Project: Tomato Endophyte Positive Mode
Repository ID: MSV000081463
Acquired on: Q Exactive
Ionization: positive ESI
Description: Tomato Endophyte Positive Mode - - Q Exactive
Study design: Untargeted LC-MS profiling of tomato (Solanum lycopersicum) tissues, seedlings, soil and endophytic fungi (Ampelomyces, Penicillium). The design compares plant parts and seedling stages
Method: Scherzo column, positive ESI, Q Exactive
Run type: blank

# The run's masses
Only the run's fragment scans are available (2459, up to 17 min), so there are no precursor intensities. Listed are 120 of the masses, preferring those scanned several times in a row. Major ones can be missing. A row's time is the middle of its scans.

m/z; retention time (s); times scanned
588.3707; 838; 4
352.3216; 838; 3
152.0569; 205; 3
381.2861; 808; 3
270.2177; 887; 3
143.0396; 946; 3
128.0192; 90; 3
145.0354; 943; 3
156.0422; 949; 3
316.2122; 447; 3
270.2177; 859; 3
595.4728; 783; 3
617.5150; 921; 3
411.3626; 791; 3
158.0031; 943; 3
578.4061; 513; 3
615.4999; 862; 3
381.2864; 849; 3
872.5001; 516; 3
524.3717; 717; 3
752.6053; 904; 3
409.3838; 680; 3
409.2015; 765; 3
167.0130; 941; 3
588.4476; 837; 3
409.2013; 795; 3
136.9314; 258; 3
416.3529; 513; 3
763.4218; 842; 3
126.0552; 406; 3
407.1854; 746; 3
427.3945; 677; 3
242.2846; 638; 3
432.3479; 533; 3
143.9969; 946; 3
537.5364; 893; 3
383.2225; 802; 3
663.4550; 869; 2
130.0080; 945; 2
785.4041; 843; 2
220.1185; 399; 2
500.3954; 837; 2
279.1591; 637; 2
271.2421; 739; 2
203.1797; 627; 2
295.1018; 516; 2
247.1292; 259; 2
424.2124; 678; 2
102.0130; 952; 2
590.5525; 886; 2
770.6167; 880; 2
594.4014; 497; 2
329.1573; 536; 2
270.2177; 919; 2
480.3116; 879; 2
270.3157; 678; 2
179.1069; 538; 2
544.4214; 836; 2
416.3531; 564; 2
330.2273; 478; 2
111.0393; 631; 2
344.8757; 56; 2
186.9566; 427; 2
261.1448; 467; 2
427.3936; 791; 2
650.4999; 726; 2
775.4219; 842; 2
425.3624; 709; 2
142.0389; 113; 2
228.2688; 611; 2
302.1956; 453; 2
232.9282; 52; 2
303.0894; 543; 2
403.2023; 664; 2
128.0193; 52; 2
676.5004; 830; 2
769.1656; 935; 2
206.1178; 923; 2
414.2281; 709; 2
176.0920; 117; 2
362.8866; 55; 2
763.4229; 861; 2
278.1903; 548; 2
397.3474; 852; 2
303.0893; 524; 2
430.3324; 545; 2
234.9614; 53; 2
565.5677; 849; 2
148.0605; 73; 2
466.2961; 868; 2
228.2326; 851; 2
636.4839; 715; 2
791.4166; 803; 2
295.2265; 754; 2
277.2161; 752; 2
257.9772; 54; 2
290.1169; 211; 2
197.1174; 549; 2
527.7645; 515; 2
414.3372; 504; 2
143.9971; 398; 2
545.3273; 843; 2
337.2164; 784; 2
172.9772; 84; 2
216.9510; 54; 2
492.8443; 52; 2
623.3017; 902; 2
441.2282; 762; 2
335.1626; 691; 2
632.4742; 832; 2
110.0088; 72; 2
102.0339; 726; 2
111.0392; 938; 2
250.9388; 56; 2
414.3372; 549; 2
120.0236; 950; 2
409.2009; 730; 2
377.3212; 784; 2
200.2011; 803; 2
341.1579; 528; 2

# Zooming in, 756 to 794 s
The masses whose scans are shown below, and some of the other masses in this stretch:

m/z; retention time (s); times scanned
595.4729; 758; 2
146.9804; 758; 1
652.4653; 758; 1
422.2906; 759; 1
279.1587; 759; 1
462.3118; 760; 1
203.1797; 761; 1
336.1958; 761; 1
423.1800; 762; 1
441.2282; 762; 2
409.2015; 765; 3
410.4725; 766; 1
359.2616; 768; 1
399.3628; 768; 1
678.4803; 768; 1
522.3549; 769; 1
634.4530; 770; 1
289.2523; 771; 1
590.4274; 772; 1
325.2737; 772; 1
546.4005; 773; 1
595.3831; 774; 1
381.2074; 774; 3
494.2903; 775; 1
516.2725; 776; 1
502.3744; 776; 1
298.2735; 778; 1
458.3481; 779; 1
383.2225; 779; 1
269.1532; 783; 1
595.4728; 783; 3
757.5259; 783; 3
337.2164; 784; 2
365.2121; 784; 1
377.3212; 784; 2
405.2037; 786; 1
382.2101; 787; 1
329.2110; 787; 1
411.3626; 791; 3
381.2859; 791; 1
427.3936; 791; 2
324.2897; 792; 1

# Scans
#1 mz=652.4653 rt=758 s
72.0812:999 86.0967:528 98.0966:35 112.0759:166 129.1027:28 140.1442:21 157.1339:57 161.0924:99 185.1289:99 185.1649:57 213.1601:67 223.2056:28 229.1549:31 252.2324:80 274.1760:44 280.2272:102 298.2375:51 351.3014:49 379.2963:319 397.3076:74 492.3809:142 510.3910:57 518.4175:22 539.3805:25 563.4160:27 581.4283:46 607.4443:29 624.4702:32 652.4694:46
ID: C34H62N5O7+; most likely C34H61N5O7 as [M+H]+. No structure assigned. Estimated probability 0.99.
Structure candidates for C34H61N5O7 [M+H]+, most likely first: emericellamide B, CCCCCCC(C)CC(C)C1OC(=O)C(C)NC(=O)C(C)NC(=O)C(CC(C)C)NC(=O)C(C(C)C)NC(=O)CNC(=O)C1C (15%); CCCCCCCCCCC(C)C1CC(=O)NCC(=O)NC(C(C)C)C(=O)NC(CC(C)C)C(=O)NC(C)C(=O)NC(C)C(=O)O1 (in silico) (5%); CCCCCCCC(C)CC(C)C1CC(=O)NCC(=O)NC(C(C)C)C(=O)NC(CC(C)C)C(=O)NC(C)C(=O)NC(C)C(=O)O1 (in silico) (3%); something else (77%)
Annotated peaks: 72.0812 C4H10N+; 86.0967 C5H12N+; 112.0759 C6H10NO+; 157.1339 C8H17N2O+; 161.0924 C6H13N2O3+; 185.1289 C9H17N2O2+; 185.1649 C10H21N2O+; 213.1601 C11H21N2O2+; 252.2324 C16H30NO+; 274.1760 C12H24N3O4+; 280.2272 C17H30NO2+; 298.2375 C17H32NO3+; 351.3014 C21H39N2O2+; 379.2963 C22H39N2O3+; 397.3076 C22H41N2O4+; 492.3809 C28H50N3O4+; 510.3910 C28H52N3O5+; 581.4283 C31H57N4O6+ (C3H5NO lost); 652.4694 C34H62N5O7+ precursor

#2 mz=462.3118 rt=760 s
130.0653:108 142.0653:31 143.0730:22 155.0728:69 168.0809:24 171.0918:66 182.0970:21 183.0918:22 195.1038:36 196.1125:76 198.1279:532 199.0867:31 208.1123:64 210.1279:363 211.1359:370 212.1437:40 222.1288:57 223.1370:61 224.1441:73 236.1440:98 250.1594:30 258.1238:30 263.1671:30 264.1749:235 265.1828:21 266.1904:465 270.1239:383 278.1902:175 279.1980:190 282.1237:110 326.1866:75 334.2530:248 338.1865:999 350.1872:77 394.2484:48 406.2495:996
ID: C29H39N3O2, seen as [M+H]+. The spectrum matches echinulin, C=CC(C)(C)c1[nH]c2c(CC=C(C)C)cc(CC=C(C)C)cc2c1CC1NC(=O)C(C)NC1=O (MSI level 2). Compound class: Organic acids and derivatives > Carboxylic acids and derivatives.
Annotated peaks: 130.0653 C9H8N+ indolylmethyl (quinolinium); 142.0653 C10H8N+; 171.0918 C11H11N2+; 196.1125 C14H14N+; 198.1279 C14H16N+; 208.1123 C15H14N+; 210.1279 C15H16N+; 211.1359 C15H17N+•; 212.1437 C15H18N+; 222.1288 C16H16N+; 224.1441 C16H18N+; 236.1440 C17H18N+; 250.1594 C18H20N+; 264.1749 C19H22N+; 266.1904 C19H24N+; 270.1239 C15H16N3O2+; 278.1902 C20H24N+; 279.1980 C20H25N+•; 282.1237 C16H16N3O2+; 326.1866 C19H24N3O2+; 334.2530 C24H32N+; 338.1865 C20H24N3O2+; 350.1872 C21H24N3O2+; 394.2484 C24H32N3O2+ (C5H8 lost); 406.2495 C25H32N3O2+ (C4H8 lost)

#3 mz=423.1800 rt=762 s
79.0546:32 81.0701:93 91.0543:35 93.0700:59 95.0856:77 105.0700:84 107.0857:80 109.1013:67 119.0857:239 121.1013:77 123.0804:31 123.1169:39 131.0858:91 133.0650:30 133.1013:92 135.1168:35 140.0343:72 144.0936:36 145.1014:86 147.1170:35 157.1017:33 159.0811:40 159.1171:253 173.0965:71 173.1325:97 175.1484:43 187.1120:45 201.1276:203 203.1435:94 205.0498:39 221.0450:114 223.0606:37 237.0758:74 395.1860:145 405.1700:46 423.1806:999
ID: Best ion formula, uncertain: C25H27O6+. Estimated probability 0.78.
Annotated peaks: 79.0546 C6H7+; 81.0701 C6H9+; 91.0543 C7H7+; 93.0700 C7H9+; 95.0856 C7H11+; 105.0700 C8H9+; 107.0857 C8H11+; 109.1013 C8H13+; 119.0857 C9H11+; 121.1013 C9H13+; 123.0804 C8H11O+; 123.1169 C9H15+; 131.0858 C10H11+; 133.0650 C9H9O+; 133.1013 C10H13+; 135.1168 C10H15+; 144.0936 C11H12+•; 145.1014 C11H13+; 147.1170 C11H15+; 157.1017 C12H13+; 159.0811 C11H11O+; 159.1171 C12H15+; 173.0965 C12H13O+; 173.1325 C13H17+; 175.1484 C13H19+; 187.1120 C13H15O+; 201.1276 C14H17O+; 203.1435 C14H19O+; 205.0498 C11H9O4+; 221.0450 C11H9O5+; 223.0606 C11H11O5+; 237.0758 C12H13O5+; 395.1860 C24H27O5+ (CO lost); 405.1700 C25H25O5+ (H2O lost); 423.1806 C25H27O6+ precursor

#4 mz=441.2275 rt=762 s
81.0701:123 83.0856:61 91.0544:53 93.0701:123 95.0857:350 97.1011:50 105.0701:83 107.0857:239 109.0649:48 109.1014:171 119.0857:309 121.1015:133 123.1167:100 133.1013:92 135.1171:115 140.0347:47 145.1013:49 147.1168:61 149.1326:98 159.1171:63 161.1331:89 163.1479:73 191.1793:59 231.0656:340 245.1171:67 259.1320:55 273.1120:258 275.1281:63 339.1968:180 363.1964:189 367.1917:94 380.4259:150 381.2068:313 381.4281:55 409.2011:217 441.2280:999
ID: Neutral losses: CH4O to 409.2011, C2H4O2 to 381.2068. Ranked ion formulas (unconfirmed): C26H33O6+, score 0.77. Assuming C26H33O6+: fragments: 409.2011 C25H29O5+, 381.2068 C24H29O4+, 367.1917 C23H27O4+, 363.1964 C24H27O3+, 339.1968 C22H27O3+, 275.1281 C16H19O4+, 273.1120 C16H17O4+, 245.1171 C15H17O3+, 231.0656 C13H11O4+, 191.1793 C14H23+, 163.1479 C12H19+, 161.1331 C12H17+, 159.1171 C12H15+, 149.1326 C11H17+, 147.1168 C11H15+, 145.1013 C11H13+, 135.1171 C10H15+, 133.1013 C10H13+, 123.1167 C9H15+, 121.1015 C9H13+, 119.0857 C9H11+, 109.1014 C8H13+, 109.0649 C7H9O+, 107.0857 C8H11+, 105.0701 C8H9+, 97.1011 C7H13+, 95.0857 C7H11+, 93.0701 C7H9+, 91.0544 C7H7+, 83.0856 C6H11+, 81.0701 C6H9+.

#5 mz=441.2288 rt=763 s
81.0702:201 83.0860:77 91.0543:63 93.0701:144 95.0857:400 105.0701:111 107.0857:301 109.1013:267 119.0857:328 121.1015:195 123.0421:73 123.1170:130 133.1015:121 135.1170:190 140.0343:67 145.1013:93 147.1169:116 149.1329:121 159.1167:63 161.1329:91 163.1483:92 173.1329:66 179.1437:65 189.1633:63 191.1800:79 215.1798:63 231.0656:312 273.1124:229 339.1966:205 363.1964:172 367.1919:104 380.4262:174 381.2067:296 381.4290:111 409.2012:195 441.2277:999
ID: Best ion formula, uncertain: C26H33O6+. The call may need more than this one scan. Estimated probability 0.62.
Annotated peaks: 81.0702 C6H9+; 83.0860 C6H11+; 91.0543 C7H7+; 93.0701 C7H9+; 95.0857 C7H11+; 105.0701 C8H9+; 107.0857 C8H11+; 109.1013 C8H13+; 119.0857 C9H11+; 121.1015 C9H13+; 123.1170 C9H15+; 133.1015 C10H13+; 135.1170 C10H15+; 145.1013 C11H13+; 147.1169 C11H15+; 149.1329 C11H17+; 159.1167 C12H15+; 161.1329 C12H17+; 163.1483 C12H19+; 173.1329 C13H17+; 179.1437 C12H19O+; 189.1633 C14H21+; 191.1800 C14H23+; 215.1798 C16H23+; 231.0656 C13H11O4+; 273.1124 C16H17O4+; 339.1966 C22H27O3+; 363.1964 C24H27O3+ (C2H6O3 lost); 367.1919 C23H27O4+ (C3H6O2 lost); 381.2067 C24H29O4+ (C2H4O2 lost); 409.2012 C25H29O5+ (CH4O lost); 441.2277 C26H33O6+ precursor

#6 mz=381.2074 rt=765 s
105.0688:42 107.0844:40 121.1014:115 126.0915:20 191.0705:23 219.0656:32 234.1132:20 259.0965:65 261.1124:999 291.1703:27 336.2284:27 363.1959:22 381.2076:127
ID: Ranked ion formulas (unconfirmed): C24H29O4+, score 0.81. Assuming C24H29O4+: assigned ions: 261.1124 C15H17O4+, 259.0965 C15H15O4+, 121.1014 C9H13+.

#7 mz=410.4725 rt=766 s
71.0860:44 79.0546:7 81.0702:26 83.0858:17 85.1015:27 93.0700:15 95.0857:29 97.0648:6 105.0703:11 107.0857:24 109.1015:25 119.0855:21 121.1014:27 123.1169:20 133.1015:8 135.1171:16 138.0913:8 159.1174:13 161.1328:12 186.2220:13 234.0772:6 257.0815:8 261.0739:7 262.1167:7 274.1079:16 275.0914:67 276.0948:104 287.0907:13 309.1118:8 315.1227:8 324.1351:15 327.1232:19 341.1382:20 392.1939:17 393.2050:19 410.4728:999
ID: Fragments with one fitting formula: 161.1328 C12H17+, 159.1174 C12H15+, 135.1171 C10H15+, 133.1015 C10H13+, 123.1169 C9H15+, 121.1014 C9H13+, 119.0855 C9H11+, 109.1015 C8H13+, 107.0857 C8H11+, 105.0703 C8H9+, 95.0857 C7H11+, 93.0700 C7H9+, 85.1015 C6H13+, 83.0858 C6H11+, 81.0702 C6H9+, 79.0546 C6H7+, 71.0860 C5H11+.

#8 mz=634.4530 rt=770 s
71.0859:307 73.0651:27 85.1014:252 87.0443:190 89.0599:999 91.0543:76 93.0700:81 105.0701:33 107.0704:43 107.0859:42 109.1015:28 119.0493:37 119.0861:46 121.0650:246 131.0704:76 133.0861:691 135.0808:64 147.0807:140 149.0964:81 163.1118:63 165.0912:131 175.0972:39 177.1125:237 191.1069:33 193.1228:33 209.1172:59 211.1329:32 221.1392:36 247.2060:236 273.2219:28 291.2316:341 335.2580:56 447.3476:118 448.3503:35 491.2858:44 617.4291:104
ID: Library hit: Nonoxynol-9; C33H60O10; [M+NH4]+; CCCCCCCCCc1ccc(OCCOCCOCCOCCOCCOCCOCCOCCOCCO)cc1. Regioisomers cannot be ruled out by MS2. Compound class: Benzenoids / Phenol ethers.
Annotated peaks: 71.0859 C5H11+ (piece *CCCCC); 85.1014 C6H13+ (piece *CCCCCC); 87.0443 C4H7O2+; 89.0599 C4H9O2+ (piece *CCOCCO); 91.0543 C7H7+ benzyl/tropylium; 93.0700 C7H9+; 107.0704 C4H11O3+ (piece *OCCOCCO); 119.0493 C8H7O+; 119.0861 C9H11+; 121.0650 C8H9O+; 131.0704 C6H11O3+; 133.0861 C6H13O3+ (piece *CCOCCOCCO); 135.0808 C9H11O+; 147.0807 C10H11O+; 149.0964 C10H13O+; 163.1118 C11H15O+; 165.0912 C10H13O2+; 175.0972 C8H15O4+; 177.1125 C8H17O4+ (piece *CCOCCOCCOCCO); 191.1069 C12H15O2+; 193.1228 C12H17O2+; 209.1172 C12H17O3+; 211.1329 C12H19O3+; 221.1392 C10H21O5+ (piece *CCOCCOCCOCCOCCO); 247.2060 C17H27O+ (piece *CCOc1ccc(CCCCCCCCC)cc1); 273.2219 C19H29O+; 291.2316 C19H31O2+ (piece *CCOCCOc1ccc(CCCCCCCCC)cc1); 335.2580 C21H35O3+ (piece *CCOCCOCCOc1ccc(CCCCCCCCC)cc1); 491.2858 C24H43O10+ (piece *c1ccc(OCCOCCOCCOCCOCCOCCOCCOCCOCCO)cc1); 617.4291 C33H61O10+ (NH3 lost)

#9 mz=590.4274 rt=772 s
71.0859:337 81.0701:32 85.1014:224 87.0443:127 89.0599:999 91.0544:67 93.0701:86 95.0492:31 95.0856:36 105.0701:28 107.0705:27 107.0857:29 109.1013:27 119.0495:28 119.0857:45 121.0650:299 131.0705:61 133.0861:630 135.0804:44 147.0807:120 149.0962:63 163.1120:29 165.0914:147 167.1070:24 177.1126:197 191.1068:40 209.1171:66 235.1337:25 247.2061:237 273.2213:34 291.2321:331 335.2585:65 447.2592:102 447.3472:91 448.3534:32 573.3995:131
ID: [M+NH4]+ of C31H56O9; a weak lead is CCCCCCCCCc1ccc(OCCOCCOCCOCCOCCOCCOCCOCCO)cc1 or something close to it. Estimated probability 0.52. Class: Phenol ethers.
Structure candidates for C31H56O9 [M+NH4]+, most likely first: CCCCCCCCCc1ccc(OCCOCCOCCOCCOCCOCCOCCOCCO)cc1 (30%); CCCCCCC(C)(C)c1ccc(OCCOCCOCCOCCOCCOCCOCCOCCO)cc1 (20%); something else (50%)
Annotated peaks: 71.0859 C5H11+; 85.1014 C6H13+; 87.0443 C4H7O2+; 91.0544 C7H7+; 93.0701 C7H9+; 119.0857 C9H11+; 121.0650 C8H9O+; 131.0705 C6H11O3+; 135.0804 C9H11O+; 147.0807 C10H11O+; 149.0962 C10H13O+; 165.0914 C10H13O2+; 209.1171 C12H17O3+; 247.2061 C17H27O+; 291.2321 C19H31O2+; 447.2592 C22H39O9+; 447.3472 C28H47O4+; 573.3995 C31H57O9+ (NH3 lost)

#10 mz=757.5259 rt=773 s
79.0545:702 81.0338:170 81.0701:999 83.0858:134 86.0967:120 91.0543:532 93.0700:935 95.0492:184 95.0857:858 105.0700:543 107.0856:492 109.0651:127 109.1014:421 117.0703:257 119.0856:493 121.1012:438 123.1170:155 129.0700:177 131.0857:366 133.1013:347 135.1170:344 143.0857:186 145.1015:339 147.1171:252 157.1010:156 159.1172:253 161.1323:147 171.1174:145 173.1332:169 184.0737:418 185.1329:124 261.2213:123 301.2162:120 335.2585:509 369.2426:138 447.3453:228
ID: Fragments with one fitting formula: 173.1332 C13H17+, 171.1174 C13H15+, 161.1323 C12H17+, 159.1172 C12H15+, 157.1010 C12H13+, 147.1171 C11H15+, 145.1015 C11H13+, 143.0857 C11H11+, 135.1170 C10H15+, 133.1013 C10H13+, 131.0857 C10H11+, 129.0700 C10H9+, 123.1170 C9H15+, 121.1012 C9H13+, 119.0856 C9H11+, 117.0703 C9H9+, 109.1014 C8H13+, 109.0651 C7H9O+, 107.0856 C8H11+, 105.0700 C8H9+, 95.0857 C7H11+, 95.0492 C6H7O+, 93.0700 C7H9+, 91.0543 C7H7+, 86.0967 C5H12N+, 83.0858 C6H11+, 81.0701 C6H9+, 81.0338 C5H5O+, 79.0545 C6H7+. Commonly read as 91.0543 (benzyl or tropylium), though other structures fit.

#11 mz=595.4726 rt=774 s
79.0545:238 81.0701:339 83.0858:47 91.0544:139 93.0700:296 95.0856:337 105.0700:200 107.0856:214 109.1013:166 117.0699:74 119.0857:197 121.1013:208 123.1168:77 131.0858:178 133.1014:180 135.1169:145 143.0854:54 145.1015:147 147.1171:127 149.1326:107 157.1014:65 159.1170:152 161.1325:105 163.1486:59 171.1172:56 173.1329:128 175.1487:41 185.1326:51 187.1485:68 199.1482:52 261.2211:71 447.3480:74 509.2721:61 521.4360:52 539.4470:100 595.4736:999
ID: Best ion formula, uncertain: C39H63O4+.
Annotated peaks: 79.0545 C6H7+; 81.0701 C6H9+; 83.0858 C6H11+; 91.0544 C7H7+; 93.0700 C7H9+; 95.0856 C7H11+; 105.0700 C8H9+; 107.0856 C8H11+; 109.1013 C8H13+; 117.0699 C9H9+; 119.0857 C9H11+; 121.1013 C9H13+; 123.1168 C9H15+; 131.0858 C10H11+; 133.1014 C10H13+; 135.1169 C10H15+; 143.0854 C11H11+; 145.1015 C11H13+; 147.1171 C11H15+; 149.1326 C11H17+; 157.1014 C12H13+; 159.1170 C12H15+; 161.1325 C12H17+; 163.1486 C12H19+; 171.1172 C13H15+; 173.1329 C13H17+; 175.1487 C13H19+; 185.1326 C14H17+; 187.1485 C14H19+; 199.1482 C15H19+; 261.2211 C18H29O+; 447.3480 C28H47O4+; 521.4360 C36H57O2+ (C3H6O2 lost); 539.4470 C36H59O3+ (C3H4O lost); 595.4736 C39H63O4+ precursor

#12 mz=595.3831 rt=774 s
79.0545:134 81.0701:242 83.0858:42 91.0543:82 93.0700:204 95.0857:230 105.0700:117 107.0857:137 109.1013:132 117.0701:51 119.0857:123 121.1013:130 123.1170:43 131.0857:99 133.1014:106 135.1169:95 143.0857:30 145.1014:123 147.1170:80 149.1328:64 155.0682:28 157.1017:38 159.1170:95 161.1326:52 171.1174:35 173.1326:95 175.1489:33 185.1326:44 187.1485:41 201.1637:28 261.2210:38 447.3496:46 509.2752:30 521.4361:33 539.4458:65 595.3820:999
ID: Elutes with scan 9, and the two masses fit one molecule, C31H56O9, as [M+NH4]+ there and [M+Na]+ here. [M+Na]+ of C31H56O9; a weak lead is CCCCCCCCCc1ccc(OCCOCCOCCOCCOCCOCCOCCOCCO)cc1 or something close to it. Another ion of the same compound would help confirm this. Estimated probability 0.50.
Annotated peaks: 79.0545 C6H7+; 81.0701 C6H9+; 83.0858 C6H11+; 91.0543 C7H7+; 93.0700 C7H9+; 95.0857 C7H11+; 105.0700 C8H9+; 107.0857 C8H11+; 109.1013 C8H13+; 117.0701 C9H9+; 119.0857 C9H11+; 121.1013 C9H13+; 123.1170 C9H15+; 131.0857 C10H11+; 133.1014 C10H13+; 135.1169 C10H15+; 143.0857 C11H11+; 145.1014 C11H13+; 147.1170 C11H15+; 149.1328 C11H17+; 155.0682 C6H12NaO3+; 157.1017 C12H13+; 159.1170 C12H15+; 161.1326 C12H17+; 171.1174 C13H15+; 173.1326 C13H17+; 175.1489 C13H19+; 185.1326 C14H17+; 187.1485 C14H19+; 201.1637 C15H21+; 261.2210 C18H29O+; 447.3496 C28H47O4+; 509.2752 C25H42NaO9+ (C6H14 lost); 595.3820 C31H56NaO9+ precursor

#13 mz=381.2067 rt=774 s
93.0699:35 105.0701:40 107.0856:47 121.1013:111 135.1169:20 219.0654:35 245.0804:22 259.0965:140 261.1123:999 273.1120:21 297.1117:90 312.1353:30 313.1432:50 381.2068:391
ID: Formula only (level 4): ion C24H29O4+; adduct uncertain.
Annotated peaks: 107.0856 C8H11+; 121.1013 C9H13+; 259.0965 C15H15O4+; 261.1123 C15H17O4+; 297.1117 C18H17O4+ (C6H12 lost); 313.1432 C19H21O4+ (C5H8 lost); 381.2068 C24H29O4+ precursor

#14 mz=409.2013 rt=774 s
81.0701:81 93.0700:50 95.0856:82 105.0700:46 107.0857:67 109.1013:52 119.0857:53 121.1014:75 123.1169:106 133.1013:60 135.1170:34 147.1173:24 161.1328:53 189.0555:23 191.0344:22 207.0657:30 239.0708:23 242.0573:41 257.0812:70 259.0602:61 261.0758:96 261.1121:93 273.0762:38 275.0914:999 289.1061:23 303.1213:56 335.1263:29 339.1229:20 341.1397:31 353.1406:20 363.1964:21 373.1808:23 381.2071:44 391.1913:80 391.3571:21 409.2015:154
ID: Ion formula C25H29O5+; adduct and structure open. Estimated probability 0.98.
Annotated peaks: 81.0701 C6H9+; 93.0700 C7H9+; 95.0856 C7H11+; 105.0700 C8H9+; 107.0857 C8H11+; 109.1013 C8H13+; 119.0857 C9H11+; 121.1014 C9H13+; 123.1169 C9H15+; 133.1013 C10H13+; 161.1328 C12H17+; 257.0812 C15H13O4+; 259.0602 C14H11O5+; 261.0758 C14H13O5+; 261.1121 C15H17O4+; 275.0914 C15H15O5+; 381.2071 C24H29O4+ (CO lost); 391.1913 C25H27O4+ (H2O lost); 409.2015 C25H29O5+ precursor

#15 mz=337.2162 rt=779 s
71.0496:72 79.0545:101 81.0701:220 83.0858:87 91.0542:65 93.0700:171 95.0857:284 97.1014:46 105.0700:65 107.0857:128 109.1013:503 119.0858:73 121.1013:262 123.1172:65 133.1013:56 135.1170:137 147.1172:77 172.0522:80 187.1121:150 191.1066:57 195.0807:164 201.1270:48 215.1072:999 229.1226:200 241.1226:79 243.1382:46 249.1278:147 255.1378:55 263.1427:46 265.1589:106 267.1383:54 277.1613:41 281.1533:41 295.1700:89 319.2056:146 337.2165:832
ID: Ion formula C23H29O2+; adduct and structure open. Estimated probability 0.98.
Annotated peaks: 71.0496 C4H7O+; 79.0545 C6H7+; 81.0701 C6H9+; 83.0858 C6H11+; 91.0542 C7H7+; 93.0700 C7H9+; 95.0857 C7H11+; 97.1014 C7H13+; 105.0700 C8H9+; 107.0857 C8H11+; 109.1013 C8H13+; 119.0858 C9H11+; 121.1013 C9H13+; 123.1172 C9H15+; 133.1013 C10H13+; 135.1170 C10H15+; 147.1172 C11H15+; 187.1121 C13H15O+; 191.1066 C12H15O2+; 195.0807 C14H11O+; 201.1270 C14H17O+; 215.1072 C14H15O2+; 229.1226 C15H17O2+; 241.1226 C16H17O2+ (C7H12 lost); 243.1382 C16H19O2+ (C7H10 lost); 249.1278 C18H17O+ (C5H12O lost); 255.1378 C17H19O2+ (C6H10 lost); 263.1427 C19H19O+ (C4H10O lost); 265.1589 C19H21O+ (C4H8O lost); 267.1383 C18H19O2+ (C5H10 lost); 281.1533 C19H21O2+ (C4H8 lost); 295.1700 C20H23O2+ (C3H6 lost); 319.2056 C23H27O+ (H2O lost); 337.2165 C23H29O2+ precursor

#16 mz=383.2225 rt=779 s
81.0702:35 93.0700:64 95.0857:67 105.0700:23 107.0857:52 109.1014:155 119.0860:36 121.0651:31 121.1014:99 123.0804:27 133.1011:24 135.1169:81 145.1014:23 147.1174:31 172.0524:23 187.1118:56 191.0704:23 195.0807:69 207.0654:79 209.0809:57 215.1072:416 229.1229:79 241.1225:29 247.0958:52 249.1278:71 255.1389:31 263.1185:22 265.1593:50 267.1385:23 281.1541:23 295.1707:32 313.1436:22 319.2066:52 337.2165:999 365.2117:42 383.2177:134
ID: Formula only (level 4): ion C24H31O4+; adduct uncertain.
Annotated peaks: 93.0700 C7H9+; 95.0857 C7H11+; 107.0857 C8H11+; 109.1014 C8H13+; 121.1014 C9H13+; 135.1169 C10H15+; 187.1118 C13H15O+; 195.0807 C14H11O+; 207.0654 C11H11O4+; 209.0809 C11H13O4+; 215.1072 C14H15O2+; 229.1229 C15H17O2+; 247.0958 C14H15O4+; 249.1278 C18H17O+; 265.1593 C19H21O+; 319.2066 C23H27O+ (CH2O2 + H2O lost); 337.2165 C23H29O2+ (CH2O2 lost); 365.2117 C24H29O3+ (H2O lost)

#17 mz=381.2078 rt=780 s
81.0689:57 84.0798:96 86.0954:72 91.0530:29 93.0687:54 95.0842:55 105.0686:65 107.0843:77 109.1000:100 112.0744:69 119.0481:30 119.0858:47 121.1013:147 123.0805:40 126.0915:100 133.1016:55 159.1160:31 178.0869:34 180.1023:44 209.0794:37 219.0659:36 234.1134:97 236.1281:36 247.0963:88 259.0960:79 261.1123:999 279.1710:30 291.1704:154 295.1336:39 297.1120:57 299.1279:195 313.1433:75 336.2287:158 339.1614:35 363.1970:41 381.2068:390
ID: Fragments with one fitting formula: 133.1016 C10H13+, 126.0915 C7H12NO+, 121.1013 C9H13+.

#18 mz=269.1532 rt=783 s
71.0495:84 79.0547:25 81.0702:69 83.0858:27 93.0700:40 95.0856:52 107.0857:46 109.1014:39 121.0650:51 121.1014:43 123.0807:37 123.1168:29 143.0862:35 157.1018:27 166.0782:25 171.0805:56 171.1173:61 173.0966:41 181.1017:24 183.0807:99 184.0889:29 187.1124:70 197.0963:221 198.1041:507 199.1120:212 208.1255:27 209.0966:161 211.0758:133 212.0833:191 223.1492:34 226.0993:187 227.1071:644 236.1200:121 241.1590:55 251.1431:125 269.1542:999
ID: Ion formula C18H21O2+; adduct and structure open. Estimated probability 0.99.
Annotated peaks: 71.0495 C4H7O+; 81.0702 C6H9+; 83.0858 C6H11+; 93.0700 C7H9+; 95.0856 C7H11+; 107.0857 C8H11+; 109.1014 C8H13+; 121.0650 C8H9O+; 121.1014 C9H13+; 123.0807 C8H11O+; 123.1168 C9H15+; 143.0862 C11H11+; 157.1018 C12H13+; 171.0805 C12H11O+ (C6H10O lost); 171.1173 C13H15+ (C5H6O2 lost); 173.0966 C12H13O+ (C6H8O lost); 183.0807 C13H11O+ (C5H10O lost); 187.1124 C13H15O+ (C5H6O lost); 197.0963 C14H13O+ (C4H8O lost); 198.1041 C14H14O+•; 199.1120 C14H15O+ (C4H6O lost); 209.0966 C15H13O+ (C3H8O lost); 211.0758 C14H11O2+ (C4H10 lost); 212.0833 C14H12O2+•; 223.1492 C17H19+ (CH2O2 lost); 226.0993 C15H14O2+•; 227.1071 C15H15O2+ (C3H6 lost); 236.1200 C17H16O+•; 241.1590 C17H21O+ (CO lost); 251.1431 C18H19O+ (H2O lost); 269.1542 C18H21O2+ precursor

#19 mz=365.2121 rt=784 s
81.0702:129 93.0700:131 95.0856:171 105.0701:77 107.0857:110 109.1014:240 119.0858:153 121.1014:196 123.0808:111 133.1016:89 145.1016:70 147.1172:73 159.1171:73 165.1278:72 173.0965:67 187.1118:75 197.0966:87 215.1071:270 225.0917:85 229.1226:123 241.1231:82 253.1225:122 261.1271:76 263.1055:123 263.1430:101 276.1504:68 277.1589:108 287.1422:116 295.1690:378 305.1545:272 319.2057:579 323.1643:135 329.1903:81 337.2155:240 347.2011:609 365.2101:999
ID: Best ion formula, uncertain: C24H29O3+. Estimated probability 0.53.
Annotated peaks: 81.0702 C6H9+; 93.0700 C7H9+; 95.0856 C7H11+; 105.0701 C8H9+; 107.0857 C8H11+; 109.1014 C8H13+; 119.0858 C9H11+; 121.1014 C9H13+; 123.0808 C8H11O+; 133.1016 C10H13+; 145.1016 C11H13+; 147.1172 C11H15+; 159.1171 C12H15+; 165.1278 C11H17O+; 173.0965 C12H13O+; 187.1118 C13H15O+; 197.0966 C14H13O+; 215.1071 C14H15O2+; 225.0917 C15H13O2+; 229.1226 C15H17O2+; 241.1231 C16H17O2+; 253.1225 C17H17O2+; 261.1271 C19H17O+; 263.1430 C19H19O+; 276.1504 C20H20O+•; 277.1589 C20H21O+ (C4H8O2 lost); 287.1422 C21H19O+; 295.1690 C20H23O2+ (C4H6O lost); 305.1545 C21H21O2+ (C3H8O lost); 319.2057 C23H27O+ (CH2O2 lost); 323.1643 C21H23O3+ (C3H6 lost); 329.1903 C24H25O+ (2 H2O lost); 337.2155 C23H29O2+ (CO lost); 347.2011 C24H27O2+ (H2O lost); 365.2101 C24H29O3+ precursor

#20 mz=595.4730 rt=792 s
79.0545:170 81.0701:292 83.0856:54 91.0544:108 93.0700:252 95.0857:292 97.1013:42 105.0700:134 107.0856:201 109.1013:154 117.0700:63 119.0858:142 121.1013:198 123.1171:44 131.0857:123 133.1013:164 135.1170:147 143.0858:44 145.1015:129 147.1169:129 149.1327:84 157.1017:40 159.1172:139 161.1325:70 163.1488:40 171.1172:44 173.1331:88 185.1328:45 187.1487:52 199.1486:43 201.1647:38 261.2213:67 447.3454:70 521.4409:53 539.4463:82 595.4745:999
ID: Best ion formula, uncertain: C39H63O4+.
Annotated peaks: 79.0545 C6H7+; 81.0701 C6H9+; 83.0856 C6H11+; 91.0544 C7H7+; 93.0700 C7H9+; 95.0857 C7H11+; 97.1013 C7H13+; 105.0700 C8H9+; 107.0856 C8H11+; 109.1013 C8H13+; 117.0700 C9H9+; 119.0858 C9H11+; 121.1013 C9H13+; 123.1171 C9H15+; 131.0857 C10H11+; 133.1013 C10H13+; 135.1170 C10H15+; 143.0858 C11H11+; 145.1015 C11H13+; 147.1169 C11H15+; 149.1327 C11H17+; 157.1017 C12H13+; 159.1172 C12H15+; 161.1325 C12H17+; 163.1488 C12H19+; 171.1172 C13H15+; 173.1331 C13H17+; 185.1328 C14H17+; 187.1487 C14H19+; 199.1486 C15H19+; 201.1647 C15H21+; 261.2213 C18H29O+; 539.4463 C36H59O3+ (C3H4O lost); 595.4745 C39H63O4+ precursor

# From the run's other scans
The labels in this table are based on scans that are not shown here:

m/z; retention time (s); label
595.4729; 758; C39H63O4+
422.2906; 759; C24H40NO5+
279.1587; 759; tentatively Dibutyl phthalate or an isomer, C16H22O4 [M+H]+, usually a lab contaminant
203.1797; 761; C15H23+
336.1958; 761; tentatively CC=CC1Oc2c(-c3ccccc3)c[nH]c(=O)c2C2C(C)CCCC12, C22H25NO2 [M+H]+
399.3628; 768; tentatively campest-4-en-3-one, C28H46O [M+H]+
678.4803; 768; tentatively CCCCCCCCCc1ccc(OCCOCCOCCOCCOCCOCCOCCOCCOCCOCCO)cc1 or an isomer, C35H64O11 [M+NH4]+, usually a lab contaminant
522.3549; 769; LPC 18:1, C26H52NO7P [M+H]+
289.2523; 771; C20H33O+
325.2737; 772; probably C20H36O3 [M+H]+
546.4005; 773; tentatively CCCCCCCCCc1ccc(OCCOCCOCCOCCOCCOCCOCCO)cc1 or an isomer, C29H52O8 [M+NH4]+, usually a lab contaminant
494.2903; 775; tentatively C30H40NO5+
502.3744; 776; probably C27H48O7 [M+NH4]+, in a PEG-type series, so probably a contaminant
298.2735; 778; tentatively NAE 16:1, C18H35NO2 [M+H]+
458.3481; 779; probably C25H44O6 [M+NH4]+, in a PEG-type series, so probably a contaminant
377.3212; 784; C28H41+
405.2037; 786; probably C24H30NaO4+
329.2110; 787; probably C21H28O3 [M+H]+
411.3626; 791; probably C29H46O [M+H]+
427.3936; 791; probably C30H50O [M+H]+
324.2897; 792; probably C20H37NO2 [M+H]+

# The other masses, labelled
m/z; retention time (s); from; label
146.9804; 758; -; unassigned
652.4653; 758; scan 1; probably C34H61N5O7 [M+H]+
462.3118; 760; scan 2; putatively echinulin, C29H39N3O2 [M+H]+
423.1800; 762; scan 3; tentatively C25H27O6+
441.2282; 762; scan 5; tentatively C26H33O6+
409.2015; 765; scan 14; C25H29O5+
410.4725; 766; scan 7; unassigned
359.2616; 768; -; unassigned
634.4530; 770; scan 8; putatively Nonoxynol-9, C33H60O10 [M+NH4]+, usually a lab contaminant
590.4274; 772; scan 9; tentatively CCCCCCCCCc1ccc(OCCOCCOCCOCCOCCOCCOCCOCCO)cc1 or an isomer, C31H56O9 [M+NH4]+, usually a lab contaminant
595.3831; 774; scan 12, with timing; probably [M+Na]+ of the molecule that gives 590.4274 (tentatively CCCCCCCCCc1ccc(OCCOCCOCCOCCOCCOCCOCCOCCO)cc1 or an isomer), usually a lab contaminant
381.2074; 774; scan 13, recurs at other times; C24H29O4+ (perhaps background, or a peak's tail)
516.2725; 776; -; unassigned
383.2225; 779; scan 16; C24H31O4+
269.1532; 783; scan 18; C18H21O2+
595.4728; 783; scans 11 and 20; tentatively C39H63O4+
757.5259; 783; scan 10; unassigned
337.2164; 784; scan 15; C23H29O2+
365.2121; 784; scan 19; tentatively C24H29O3+
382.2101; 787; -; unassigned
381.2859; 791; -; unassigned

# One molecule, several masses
- At 772 s, 2 masses probably come from one molecule, tentatively CCCCCCCCCc1ccc(OCCOCCOCCOCCOCCOCCOCCOCCO)cc1 or an isomer (C31H56O9), usually a lab contaminant: 590.4274 [M+NH4]+ and 595.3831 [M+Na]+.